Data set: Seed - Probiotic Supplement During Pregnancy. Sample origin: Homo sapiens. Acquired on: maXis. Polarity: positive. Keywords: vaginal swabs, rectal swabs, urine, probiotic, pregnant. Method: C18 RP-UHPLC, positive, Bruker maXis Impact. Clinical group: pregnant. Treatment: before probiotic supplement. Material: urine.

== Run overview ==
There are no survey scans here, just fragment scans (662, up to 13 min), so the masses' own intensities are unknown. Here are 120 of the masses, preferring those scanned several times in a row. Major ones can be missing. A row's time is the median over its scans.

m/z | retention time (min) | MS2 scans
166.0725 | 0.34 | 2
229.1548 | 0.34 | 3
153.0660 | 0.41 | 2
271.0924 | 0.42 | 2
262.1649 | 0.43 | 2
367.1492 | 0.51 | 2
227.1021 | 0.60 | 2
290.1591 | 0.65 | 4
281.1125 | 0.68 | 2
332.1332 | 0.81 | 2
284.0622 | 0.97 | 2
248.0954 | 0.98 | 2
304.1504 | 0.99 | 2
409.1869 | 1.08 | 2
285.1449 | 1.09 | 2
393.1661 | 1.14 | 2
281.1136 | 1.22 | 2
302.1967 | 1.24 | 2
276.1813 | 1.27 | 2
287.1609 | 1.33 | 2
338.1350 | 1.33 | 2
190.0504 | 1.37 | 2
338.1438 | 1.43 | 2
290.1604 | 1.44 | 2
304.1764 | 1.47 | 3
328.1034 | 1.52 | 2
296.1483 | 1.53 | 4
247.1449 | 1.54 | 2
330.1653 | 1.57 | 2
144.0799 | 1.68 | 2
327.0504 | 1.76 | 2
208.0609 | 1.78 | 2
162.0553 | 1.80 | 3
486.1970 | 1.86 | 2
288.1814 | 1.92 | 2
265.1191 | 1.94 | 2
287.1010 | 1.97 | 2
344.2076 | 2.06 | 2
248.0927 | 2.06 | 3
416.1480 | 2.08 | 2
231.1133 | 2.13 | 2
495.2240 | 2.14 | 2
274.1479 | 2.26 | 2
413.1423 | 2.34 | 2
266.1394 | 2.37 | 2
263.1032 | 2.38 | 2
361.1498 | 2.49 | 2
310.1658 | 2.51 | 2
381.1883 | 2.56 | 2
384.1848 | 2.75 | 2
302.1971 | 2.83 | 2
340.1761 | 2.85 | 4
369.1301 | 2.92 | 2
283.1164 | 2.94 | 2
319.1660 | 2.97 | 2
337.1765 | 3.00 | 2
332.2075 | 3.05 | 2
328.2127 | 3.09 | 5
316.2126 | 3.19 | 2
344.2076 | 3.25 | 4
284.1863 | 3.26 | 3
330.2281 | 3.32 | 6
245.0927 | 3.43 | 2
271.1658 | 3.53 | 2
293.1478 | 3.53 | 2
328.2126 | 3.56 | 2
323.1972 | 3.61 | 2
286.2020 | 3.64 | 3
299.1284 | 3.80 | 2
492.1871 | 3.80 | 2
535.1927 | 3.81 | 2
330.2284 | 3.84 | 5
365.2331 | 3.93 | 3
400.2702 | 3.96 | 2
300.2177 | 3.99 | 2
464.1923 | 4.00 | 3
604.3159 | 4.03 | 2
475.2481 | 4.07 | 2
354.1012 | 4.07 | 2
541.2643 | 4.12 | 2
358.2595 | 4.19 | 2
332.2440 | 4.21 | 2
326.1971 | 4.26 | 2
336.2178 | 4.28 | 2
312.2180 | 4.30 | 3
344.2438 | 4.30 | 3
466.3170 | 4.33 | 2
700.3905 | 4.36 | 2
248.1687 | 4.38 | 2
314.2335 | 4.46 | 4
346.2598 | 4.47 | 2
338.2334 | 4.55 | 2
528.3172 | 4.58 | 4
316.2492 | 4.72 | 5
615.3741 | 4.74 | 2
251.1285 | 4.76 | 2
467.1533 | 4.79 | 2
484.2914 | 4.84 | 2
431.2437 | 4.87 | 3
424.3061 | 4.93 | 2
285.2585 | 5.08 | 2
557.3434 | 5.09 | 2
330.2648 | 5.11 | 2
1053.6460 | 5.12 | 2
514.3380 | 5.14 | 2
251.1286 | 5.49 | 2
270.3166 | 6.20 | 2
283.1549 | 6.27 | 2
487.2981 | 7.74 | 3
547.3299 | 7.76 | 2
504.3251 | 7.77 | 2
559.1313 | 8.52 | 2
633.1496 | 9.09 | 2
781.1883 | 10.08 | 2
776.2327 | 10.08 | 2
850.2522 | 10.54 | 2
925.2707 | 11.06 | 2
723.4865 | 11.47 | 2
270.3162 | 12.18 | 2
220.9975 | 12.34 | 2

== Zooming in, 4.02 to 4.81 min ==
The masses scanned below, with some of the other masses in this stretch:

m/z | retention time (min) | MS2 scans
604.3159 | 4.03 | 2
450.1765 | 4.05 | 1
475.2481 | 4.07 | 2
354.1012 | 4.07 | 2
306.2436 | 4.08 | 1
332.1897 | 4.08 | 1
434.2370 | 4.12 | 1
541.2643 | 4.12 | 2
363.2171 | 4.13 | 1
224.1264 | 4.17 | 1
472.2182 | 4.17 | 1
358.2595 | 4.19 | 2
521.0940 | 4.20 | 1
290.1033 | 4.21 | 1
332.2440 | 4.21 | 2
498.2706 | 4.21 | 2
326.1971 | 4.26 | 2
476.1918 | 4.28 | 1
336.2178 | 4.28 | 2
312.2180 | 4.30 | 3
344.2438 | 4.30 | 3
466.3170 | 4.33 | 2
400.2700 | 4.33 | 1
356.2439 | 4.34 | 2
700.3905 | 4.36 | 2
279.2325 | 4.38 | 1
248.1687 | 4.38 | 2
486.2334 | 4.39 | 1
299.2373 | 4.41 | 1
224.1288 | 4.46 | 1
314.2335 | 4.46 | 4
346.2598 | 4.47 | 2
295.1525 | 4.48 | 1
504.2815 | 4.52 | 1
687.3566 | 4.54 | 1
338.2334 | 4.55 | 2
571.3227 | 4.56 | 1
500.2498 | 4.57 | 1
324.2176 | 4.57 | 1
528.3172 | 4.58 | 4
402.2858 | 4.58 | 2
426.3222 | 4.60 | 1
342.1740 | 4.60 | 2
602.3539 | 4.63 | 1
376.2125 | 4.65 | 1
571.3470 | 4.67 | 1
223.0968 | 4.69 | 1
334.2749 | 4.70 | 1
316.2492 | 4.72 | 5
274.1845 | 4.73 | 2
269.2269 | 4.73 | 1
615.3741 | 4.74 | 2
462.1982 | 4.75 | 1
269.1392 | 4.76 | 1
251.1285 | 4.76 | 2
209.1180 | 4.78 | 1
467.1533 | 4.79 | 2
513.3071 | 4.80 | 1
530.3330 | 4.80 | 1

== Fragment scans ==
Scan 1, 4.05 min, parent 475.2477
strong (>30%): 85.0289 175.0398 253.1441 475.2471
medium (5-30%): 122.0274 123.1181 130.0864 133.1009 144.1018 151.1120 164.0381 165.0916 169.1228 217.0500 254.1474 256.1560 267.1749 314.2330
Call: Ion C22H39N2O7S+, likely [M+H]+ of C22H38N2O7S; structure open. Estimated probability 0.79.
Candidates for C22H38N2O7S [M+H]+, with the chance of each: 0.17 CCCCCC=CC(CC(=O)OC(CC(=O)[O-])C[N+](C)(C)C)SCC(NC(C)=O)C(=O)O (in silico); 0.83 something else
Annotated peaks: 85.0289 C4H5O2+; 122.0274 C3H8NO2S+; 123.1181 C9H15+; 130.0864 C6H12NO2+; 133.1009 C10H13+; 144.1018 C7H14NO2+; 151.1120 C10H15O+; 164.0381 C5H10NO3S+; 165.0916 C10H13O2+; 169.1228 C10H17O2+; 175.0398 C10H7O3+; 253.1441 C14H21O4+; 256.1560 C13H22NO4+; 314.2330 C17H32NO4+; 475.2471 C22H39N2O7S+ precursor

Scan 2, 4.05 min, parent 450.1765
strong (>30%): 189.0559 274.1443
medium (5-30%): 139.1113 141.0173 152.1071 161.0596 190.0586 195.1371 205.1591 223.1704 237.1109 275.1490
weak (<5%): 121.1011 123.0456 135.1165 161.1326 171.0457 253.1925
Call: Ion C22H28NO9+, likely [M+H]+ of C22H27NO9; structure open. Estimated probability 0.93.
Candidates for C22H27NO9 [M+H]+, with the chance of each: 0.17 O=C(O)C1OC(Oc2cc(C=CC=CC(=O)N3CCCCC3)ccc2O)C(O)C(O)C1O; 0.06 O=C(O)C1OC(Oc2ccc(C=CC=CC(=O)N3CCCCC3)cc2O)C(O)C(O)C1O (in silico); 0.77 something else
Annotated peaks: 121.1011 C9H13+; 135.1165 C10H15+; 139.1113 C9H15O+; 152.1071 C9H14NO+; 161.0596 C10H9O2+; 161.1326 C12H17+; 189.0559 C11H9O3+; 205.1591 C14H21O+; 223.1704 C14H23O2+; 274.1443 C16H20NO3+

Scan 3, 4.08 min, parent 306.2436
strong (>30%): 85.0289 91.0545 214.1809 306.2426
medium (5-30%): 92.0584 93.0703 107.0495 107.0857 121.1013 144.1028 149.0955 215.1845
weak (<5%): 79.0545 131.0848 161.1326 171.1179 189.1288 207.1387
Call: Ion C19H32NO2+, likely [M]+ of C19H32NO2; structure open. Estimated probability 0.94.
Annotated peaks: 85.0289 C4H5O2+; 91.0545 C7H7+; 93.0703 C7H9+; 107.0495 C7H7O+; 107.0857 C8H11+; 121.1013 C9H13+; 144.1028 C7H14NO2+; 207.1387 C13H19O2+ loss of C6H13N; 214.1809 C12H24NO2+ loss of C7H8; 306.2426 C19H32NO2+ precursor

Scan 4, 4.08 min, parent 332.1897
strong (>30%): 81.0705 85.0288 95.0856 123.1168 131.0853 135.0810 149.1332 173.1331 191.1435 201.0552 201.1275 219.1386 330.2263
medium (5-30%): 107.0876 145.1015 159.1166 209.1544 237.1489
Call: The ion is C16H30NO4S+. Estimated probability 0.90.
Annotated peaks: 81.0705 C6H9+; 85.0288 C4H5O2+; 95.0856 C7H11+; 123.1168 C9H15+; 131.0853 C10H11+; 135.0810 C9H11O+; 145.1015 C11H13+; 149.1332 C11H17+; 159.1166 C12H15+; 173.1331 C13H17+; 191.1435 C13H19O+; 201.1275 C14H17O+; 209.1544 C13H21O2+; 219.1386 C14H19O2+; 237.1489 C14H21O3+

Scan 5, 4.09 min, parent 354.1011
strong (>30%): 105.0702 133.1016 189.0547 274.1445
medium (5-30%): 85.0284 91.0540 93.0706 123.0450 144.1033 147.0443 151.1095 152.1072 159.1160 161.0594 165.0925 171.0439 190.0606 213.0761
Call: Ion formula probably C16H20NO6S+. Estimated probability 0.68.
Annotated peaks: 85.0284 C4H5O2+; 91.0540 C7H7+; 93.0706 C7H9+; 105.0702 C8H9+; 123.0450 C7H7O2+; 133.1016 C10H13+; 144.1033 C7H14NO2+; 147.0443 C9H7O2+; 152.1072 C9H14NO+; 161.0594 C10H9O2+; 171.0439 C11H7O2+; 189.0547 C11H9O3+; 213.0761 C10H13O5+; 274.1445 C16H20NO3+ loss of SO3

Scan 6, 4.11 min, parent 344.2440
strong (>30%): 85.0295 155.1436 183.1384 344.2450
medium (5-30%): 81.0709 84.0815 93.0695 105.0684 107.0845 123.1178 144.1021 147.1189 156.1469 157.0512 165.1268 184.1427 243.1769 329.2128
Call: Level 3: CAR 11:1;O | C18H33NO5 | [M+H]+.
Annotated peaks: 81.0709 C6H9+; 84.0815 C5H10N+; 85.0295 C4H5O2+; 93.0695 C7H9+; 123.1178 C9H15+; 144.1021 C7H14NO2+; 155.1436 C10H19O+; 183.1384 C11H19O2+; 344.2450 C18H34NO5+ precursor

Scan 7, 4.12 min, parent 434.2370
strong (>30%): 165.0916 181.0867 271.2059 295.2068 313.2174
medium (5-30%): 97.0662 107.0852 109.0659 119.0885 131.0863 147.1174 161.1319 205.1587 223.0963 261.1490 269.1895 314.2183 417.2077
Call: Ion formula probably C24H36NO4S+. Estimated probability 0.80.
Annotated peaks: 107.0852 C8H11+; 109.0659 C7H9O+; 119.0885 C6H15S+; 131.0863 C10H11+; 147.1174 C11H15+; 165.0916 C10H13O2+; 181.0867 C10H13O3+; 205.1587 C14H21O+; 223.0963 C12H15O4+; 261.1490 C16H21O3+; 271.2059 C19H27O+; 295.2068 C21H27O+; 313.2174 C21H29O2+

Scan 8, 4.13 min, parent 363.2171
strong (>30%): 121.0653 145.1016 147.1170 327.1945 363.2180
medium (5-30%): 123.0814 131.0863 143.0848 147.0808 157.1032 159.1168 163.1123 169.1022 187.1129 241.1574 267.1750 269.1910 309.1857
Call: [M+H]+ of Hydrocortisone (C21H30O5); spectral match. CC12CCC(=O)C=C1CCC1C2C(O)CC2(C)C1CCC2(O)C(=O)CO.
Annotated peaks: 121.0653 C8H9O+; 123.0814 C8H11O+; 131.0863 C10H11+; 145.1016 C11H13+; 147.0808 C10H11O+; 147.1170 C11H15+; 159.1168 C12H15+; 163.1123 C11H15O+; 169.1022 C13H13+; 187.1129 C13H15O+; 267.1750 C19H23O+; 269.1910 C19H25O+ loss of C2H6O4; 309.1857 C21H25O2+ loss of 3 H2O; 363.2180 C21H31O5+ precursor

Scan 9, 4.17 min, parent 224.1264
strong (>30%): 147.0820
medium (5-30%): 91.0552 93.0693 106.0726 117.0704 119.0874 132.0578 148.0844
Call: The ion is C10H19NNaO3+. This ion alone may not settle the call. Some main peaks are unassigned, so the spectrum may be mixed.

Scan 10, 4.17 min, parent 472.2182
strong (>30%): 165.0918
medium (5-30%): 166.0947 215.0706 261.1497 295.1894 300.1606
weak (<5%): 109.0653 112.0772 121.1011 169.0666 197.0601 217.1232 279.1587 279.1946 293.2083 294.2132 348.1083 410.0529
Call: Tentatively alpha-CEHC glucuronide, Cc1c(C)c2c(c(C)c1OC1OC(C(=O)O)C(O)C(O)C1O)CCC(C)(CCC(=O)O)O2 or a related isomer (C22H30O10, [M+NH4]+). Estimated probability 0.60.
Candidates for C22H30O10 [M+NH4]+, with the chance of each: 0.18 alpha-CEHC glucuronide, Cc1c(C)c2c(c(C)c1OC1OC(C(=O)O)C(O)C(O)C1O)CCC(C)(CCC(=O)O)O2; 0.82 something else
Annotated peaks: 165.0918 C10H13O2+; 215.0706 C13H11O3+; 261.1497 C16H21O3+

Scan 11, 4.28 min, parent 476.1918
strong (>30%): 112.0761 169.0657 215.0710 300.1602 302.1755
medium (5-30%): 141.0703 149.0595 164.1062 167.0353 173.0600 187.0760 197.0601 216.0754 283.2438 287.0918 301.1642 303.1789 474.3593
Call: Ion formula probably C24H30NO9+. Estimated probability 0.59.
Annotated peaks: 112.0761 C6H10NO+; 141.0703 C11H9+; 149.0595 C9H9O2+; 167.0353 C8H7O4+; 169.0657 C12H9O+; 173.0600 C11H9O2+; 187.0760 C12H11O2+; 197.0601 C13H9O2+; 215.0710 C13H11O3+; 287.0918 C16H15O5+; 300.1602 C18H22NO3+; 302.1755 C18H24NO3+

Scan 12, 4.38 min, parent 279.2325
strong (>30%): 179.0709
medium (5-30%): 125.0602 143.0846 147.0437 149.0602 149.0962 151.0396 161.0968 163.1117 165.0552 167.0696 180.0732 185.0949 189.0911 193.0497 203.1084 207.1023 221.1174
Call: Ion formula probably C18H31O2+. Some main peaks are unassigned, so the spectrum may be mixed.

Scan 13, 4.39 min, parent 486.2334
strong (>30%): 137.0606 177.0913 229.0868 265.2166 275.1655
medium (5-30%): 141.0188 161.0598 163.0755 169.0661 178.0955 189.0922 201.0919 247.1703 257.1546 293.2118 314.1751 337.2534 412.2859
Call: Ion C23H36NO10+, likely [M+NH4]+ of C23H32O10; structure open. Estimated probability 0.72.
Annotated peaks: 137.0606 C8H9O2+; 141.0188 C6H5O4+; 161.0598 C10H9O2+; 163.0755 C10H11O2+; 169.0661 C12H9O+; 177.0913 C11H13O2+; 189.0922 C12H13O2+; 201.0919 C13H13O2+; 229.0868 C14H13O3+; 247.1703 C16H23O2+; 257.1546 C17H21O2+; 265.2166 C17H29O2+; 275.1655 C17H23O3+; 293.2118 C18H29O3+

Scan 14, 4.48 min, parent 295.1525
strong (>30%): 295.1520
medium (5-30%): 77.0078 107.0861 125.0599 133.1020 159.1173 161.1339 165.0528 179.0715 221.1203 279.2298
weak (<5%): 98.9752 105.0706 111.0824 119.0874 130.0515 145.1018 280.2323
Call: The ion is C14H24NaO5+. This ion alone may not settle the call.

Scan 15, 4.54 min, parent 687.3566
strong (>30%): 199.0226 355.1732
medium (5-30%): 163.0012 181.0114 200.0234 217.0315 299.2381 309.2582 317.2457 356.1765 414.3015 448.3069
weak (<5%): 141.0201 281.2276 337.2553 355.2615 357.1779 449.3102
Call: Ion formula probably C32H56NaO14+. Estimated probability 0.86.
Annotated peaks: 163.0012 C6H4NaO4+; 181.0114 C6H6NaO5+; 199.0226 C6H8NaO6+; 281.2276 C21H29+; 299.2381 C21H31O+; 309.2582 C23H33+; 317.2457 C19H34NaO2+; 355.1732 C16H28NaO7+; 355.2615 C22H36NaO2+

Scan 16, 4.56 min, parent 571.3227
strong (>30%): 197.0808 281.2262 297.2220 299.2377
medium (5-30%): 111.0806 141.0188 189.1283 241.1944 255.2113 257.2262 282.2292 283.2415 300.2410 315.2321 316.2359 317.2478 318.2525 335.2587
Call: Low-mass fragments fit 141.0188 C6H5O4+, 111.0806 C7H11O+.

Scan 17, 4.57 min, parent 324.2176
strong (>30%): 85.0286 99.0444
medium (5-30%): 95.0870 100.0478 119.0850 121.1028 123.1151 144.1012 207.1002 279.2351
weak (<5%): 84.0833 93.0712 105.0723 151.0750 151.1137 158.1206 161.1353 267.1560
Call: Low-mass fragments fit 99.0444 C5H7O2+, 85.0286 C4H5O2+. Tentative formulas, best first: C18H30NO4+, score 0.22.

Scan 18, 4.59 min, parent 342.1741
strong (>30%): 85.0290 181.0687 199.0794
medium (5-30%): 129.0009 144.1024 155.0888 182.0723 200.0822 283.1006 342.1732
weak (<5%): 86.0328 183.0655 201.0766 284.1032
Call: Precursor loses C3H9N to 283.1006. Tentative formulas, best first: C17H28NO4S+, score 0.68. If right, neutral C17H27NO4S, [M+H]+. Under C17H28NO4S+: assigned product ions: 283.1006 C14H19O4S+, 199.0794 C10H15O2S+, 181.0687 C10H13OS+, 155.0888 C9H15S+, 144.1024 C7H14NO2+, 129.0009 C5H5O2S+, 85.0290 C4H5O2+.

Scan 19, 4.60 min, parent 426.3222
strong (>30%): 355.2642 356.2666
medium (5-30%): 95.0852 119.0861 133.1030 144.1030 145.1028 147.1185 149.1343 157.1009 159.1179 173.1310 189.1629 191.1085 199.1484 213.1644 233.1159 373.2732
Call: Tentatively cholic acid, CC(CCC(=O)O)C1CCC2C3C(O)CC4CC(O)CCC4(C)C3CC(O)C12C or a related isomer (C24H40O5, [M+NH4]+). Estimated probability 0.56. Class: Steroids and steroid derivatives.
Candidates for C24H40O5 [M+NH4]+, with the chance of each: 0.20 cholic acid, CC(CCC(=O)O)C1CCC2C3C(O)CC4CC(O)CCC4(C)C3CC(O)C12C; 0.07 avicholic acid, CC(CCC(=O)O)C1C(O)CC2C3C(O)CC4CC(O)CCC4(C)C3CCC21C; 0.05 3a,7a,14a-(OH)3-5b-cholanic acid, CC(CCC(=O)O)C1CCC2(O)C3C(O)CC4CC(O)CCC4(C)C3CCC12C; 0.03 CC(CCC(=O)O)C1CCC2C3C(O)CC4CC(O)CCC4(C)C3C(O)CC12C; 0.03 CC(CCC(=O)O)C1(O)CCC2C3C(O)CC4CC(O)CCC4(C)C3CCC21C; 0.62 something else
Annotated peaks: 95.0852 C7H11+; 119.0861 C9H11+; 157.1009 C12H13+; 159.1179 C12H15+; 199.1484 C15H19+; 213.1644 C16H21+; 355.2642 C24H35O2+

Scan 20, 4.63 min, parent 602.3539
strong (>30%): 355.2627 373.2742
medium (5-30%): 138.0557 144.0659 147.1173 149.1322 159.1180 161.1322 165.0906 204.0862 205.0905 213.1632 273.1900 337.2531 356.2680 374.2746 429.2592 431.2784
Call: Ion C30H52NO11+, likely [M+NH4]+ of C30H48O11; structure open.

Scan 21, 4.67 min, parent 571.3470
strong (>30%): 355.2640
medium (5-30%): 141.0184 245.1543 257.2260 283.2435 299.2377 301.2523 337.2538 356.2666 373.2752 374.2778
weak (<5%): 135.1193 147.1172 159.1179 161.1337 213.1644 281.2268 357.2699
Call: Ion formula probably C30H51O10+. This spectrum alone may not be enough to confirm it. Some main peaks are unassigned, so the spectrum may be mixed.

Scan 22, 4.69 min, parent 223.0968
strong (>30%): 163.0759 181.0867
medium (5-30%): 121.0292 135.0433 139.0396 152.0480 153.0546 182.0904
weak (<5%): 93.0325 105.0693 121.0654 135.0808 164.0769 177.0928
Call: The ion is C12H15O4+. Estimated probability 1.00. Class: Fatty Acyls.
Annotated peaks: 121.0292 C7H5O2+; 135.0808 C9H11O+ loss of C3H4O3; 139.0396 C7H7O3+ loss of C5H8O; 152.0480 C8H8O3+•; 153.0546 C8H9O3+ loss of C4H6O; 163.0759 C10H11O2+ loss of C2H4O2; 181.0867 C10H13O3+ loss of C2H2O

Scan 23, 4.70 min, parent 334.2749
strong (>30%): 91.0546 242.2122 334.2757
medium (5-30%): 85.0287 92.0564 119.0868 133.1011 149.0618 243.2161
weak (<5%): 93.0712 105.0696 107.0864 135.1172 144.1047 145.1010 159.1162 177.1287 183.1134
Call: Ion C21H36NO2+, likely [M]+ of C21H36NO2; structure open. Estimated probability 0.83.
Candidates for C21H36NO2 [M]+, with the chance of each: 0.21 C[N+](C)(CCCCCCCCCCCC(=O)O)Cc1ccccc1 (in silico); 0.79 something else
Annotated peaks: 85.0287 C4H5O2+; 91.0546 C7H7+; 119.0868 C9H11+; 133.1011 C10H13+; 135.1172 C10H15+; 242.2122 C14H28NO2+ loss of C7H8; 334.2757 C21H36NO2+ precursor

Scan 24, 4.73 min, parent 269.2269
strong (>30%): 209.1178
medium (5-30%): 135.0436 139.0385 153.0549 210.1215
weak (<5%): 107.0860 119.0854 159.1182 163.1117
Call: Ion formula probably C20H29+. This spectrum alone may not be enough to confirm it. Some main peaks are unassigned, so the spectrum may be mixed.

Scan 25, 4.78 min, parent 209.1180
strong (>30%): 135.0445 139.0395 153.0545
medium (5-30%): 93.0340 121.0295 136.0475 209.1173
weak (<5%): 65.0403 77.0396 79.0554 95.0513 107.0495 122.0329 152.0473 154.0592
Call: Ion C12H17O3+, likely [M+H]+ of C12H16O3; structure open. Estimated probability 0.87.
Annotated peaks: 93.0340 C6H5O+; 121.0295 C7H5O2+ loss of C5H12O; 135.0445 C8H7O2+ loss of C4H10O; 139.0395 C7H7O3+ loss of C5H10; 153.0545 C8H9O3+ loss of C4H8; 209.1173 C12H17O3+ precursor

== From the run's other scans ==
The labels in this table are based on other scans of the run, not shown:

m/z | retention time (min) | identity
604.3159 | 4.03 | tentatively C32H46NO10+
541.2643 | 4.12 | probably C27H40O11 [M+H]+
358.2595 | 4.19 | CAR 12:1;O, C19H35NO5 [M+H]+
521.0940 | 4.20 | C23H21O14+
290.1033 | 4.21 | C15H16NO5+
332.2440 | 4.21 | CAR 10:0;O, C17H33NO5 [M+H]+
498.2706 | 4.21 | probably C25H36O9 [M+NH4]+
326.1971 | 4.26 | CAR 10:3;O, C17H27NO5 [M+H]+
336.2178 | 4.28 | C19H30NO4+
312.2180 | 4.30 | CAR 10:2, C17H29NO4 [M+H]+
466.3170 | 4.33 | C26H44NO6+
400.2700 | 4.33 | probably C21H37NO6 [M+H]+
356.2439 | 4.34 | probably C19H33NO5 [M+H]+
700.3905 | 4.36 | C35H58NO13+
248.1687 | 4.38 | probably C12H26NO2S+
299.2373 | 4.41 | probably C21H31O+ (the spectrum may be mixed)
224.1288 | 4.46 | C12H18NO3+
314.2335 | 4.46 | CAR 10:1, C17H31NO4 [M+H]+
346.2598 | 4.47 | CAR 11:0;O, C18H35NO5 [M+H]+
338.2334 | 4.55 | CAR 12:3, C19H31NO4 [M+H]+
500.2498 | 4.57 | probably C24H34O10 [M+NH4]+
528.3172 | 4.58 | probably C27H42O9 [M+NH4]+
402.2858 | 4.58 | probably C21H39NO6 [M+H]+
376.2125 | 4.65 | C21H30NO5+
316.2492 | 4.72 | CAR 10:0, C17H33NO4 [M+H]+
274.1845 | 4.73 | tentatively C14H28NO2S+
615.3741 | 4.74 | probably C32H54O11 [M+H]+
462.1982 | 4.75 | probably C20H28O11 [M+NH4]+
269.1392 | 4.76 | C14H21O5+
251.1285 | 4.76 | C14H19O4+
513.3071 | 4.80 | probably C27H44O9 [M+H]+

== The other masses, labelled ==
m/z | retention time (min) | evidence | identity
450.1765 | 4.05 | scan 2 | probably C22H27NO9 [M+H]+
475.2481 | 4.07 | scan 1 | probably C22H38N2O7S [M+H]+
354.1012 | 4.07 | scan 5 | tentatively C16H20NO6S+
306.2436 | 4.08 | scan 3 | probably C19H32NO2 [M]+
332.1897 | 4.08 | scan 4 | C16H30NO4S+
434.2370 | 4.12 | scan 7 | tentatively C24H36NO4S+
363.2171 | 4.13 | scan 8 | putatively Hydrocortisone, C21H30O5 [M+H]+
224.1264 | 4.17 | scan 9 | probably C10H19NNaO3+ (the spectrum may be mixed)
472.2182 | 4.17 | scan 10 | tentatively alpha-CEHC glucuronide or an isomer, C22H30O10 [M+NH4]+
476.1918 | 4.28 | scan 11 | tentatively C24H30NO9+
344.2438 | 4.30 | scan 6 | CAR 11:1;O, C18H33NO5 [M+H]+
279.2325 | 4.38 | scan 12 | tentatively C18H31O2+ (the spectrum may be mixed)
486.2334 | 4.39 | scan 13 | probably C23H32O10 [M+NH4]+
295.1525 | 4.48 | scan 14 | probably C14H24NaO5+
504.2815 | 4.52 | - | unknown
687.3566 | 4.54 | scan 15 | tentatively C32H56NaO14+
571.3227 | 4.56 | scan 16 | unknown
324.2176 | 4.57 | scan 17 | unknown
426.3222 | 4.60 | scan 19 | tentatively cholic acid or an isomer, C24H40O5 [M+NH4]+
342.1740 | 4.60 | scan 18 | unknown
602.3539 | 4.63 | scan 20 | probably C30H48O11 [M+NH4]+
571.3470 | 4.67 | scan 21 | tentatively C30H51O10+ (the spectrum may be mixed)
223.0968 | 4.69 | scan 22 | C12H15O4+
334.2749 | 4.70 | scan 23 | probably C21H36NO2 [M]+
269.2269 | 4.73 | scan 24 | tentatively C20H29+ (the spectrum may be mixed)
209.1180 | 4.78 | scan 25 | probably C12H16O3 [M+H]+
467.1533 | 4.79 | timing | probably [M+Na]+ of the molecule that gives 462.1982 (C20H28O11)
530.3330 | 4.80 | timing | probably [M+NH4]+ of the molecule that gives 513.3071 (C27H44O9)

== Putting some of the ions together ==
- At 4.75 min, 2 masses probably come from one molecule, C20H28O11: 462.1982 [M+NH4]+ and 467.1533 [M+Na]+.
- At 4.80 min, 2 masses probably come from one molecule, C27H44O9: 513.3071 [M+H]+ and 530.3330 [M+NH4]+.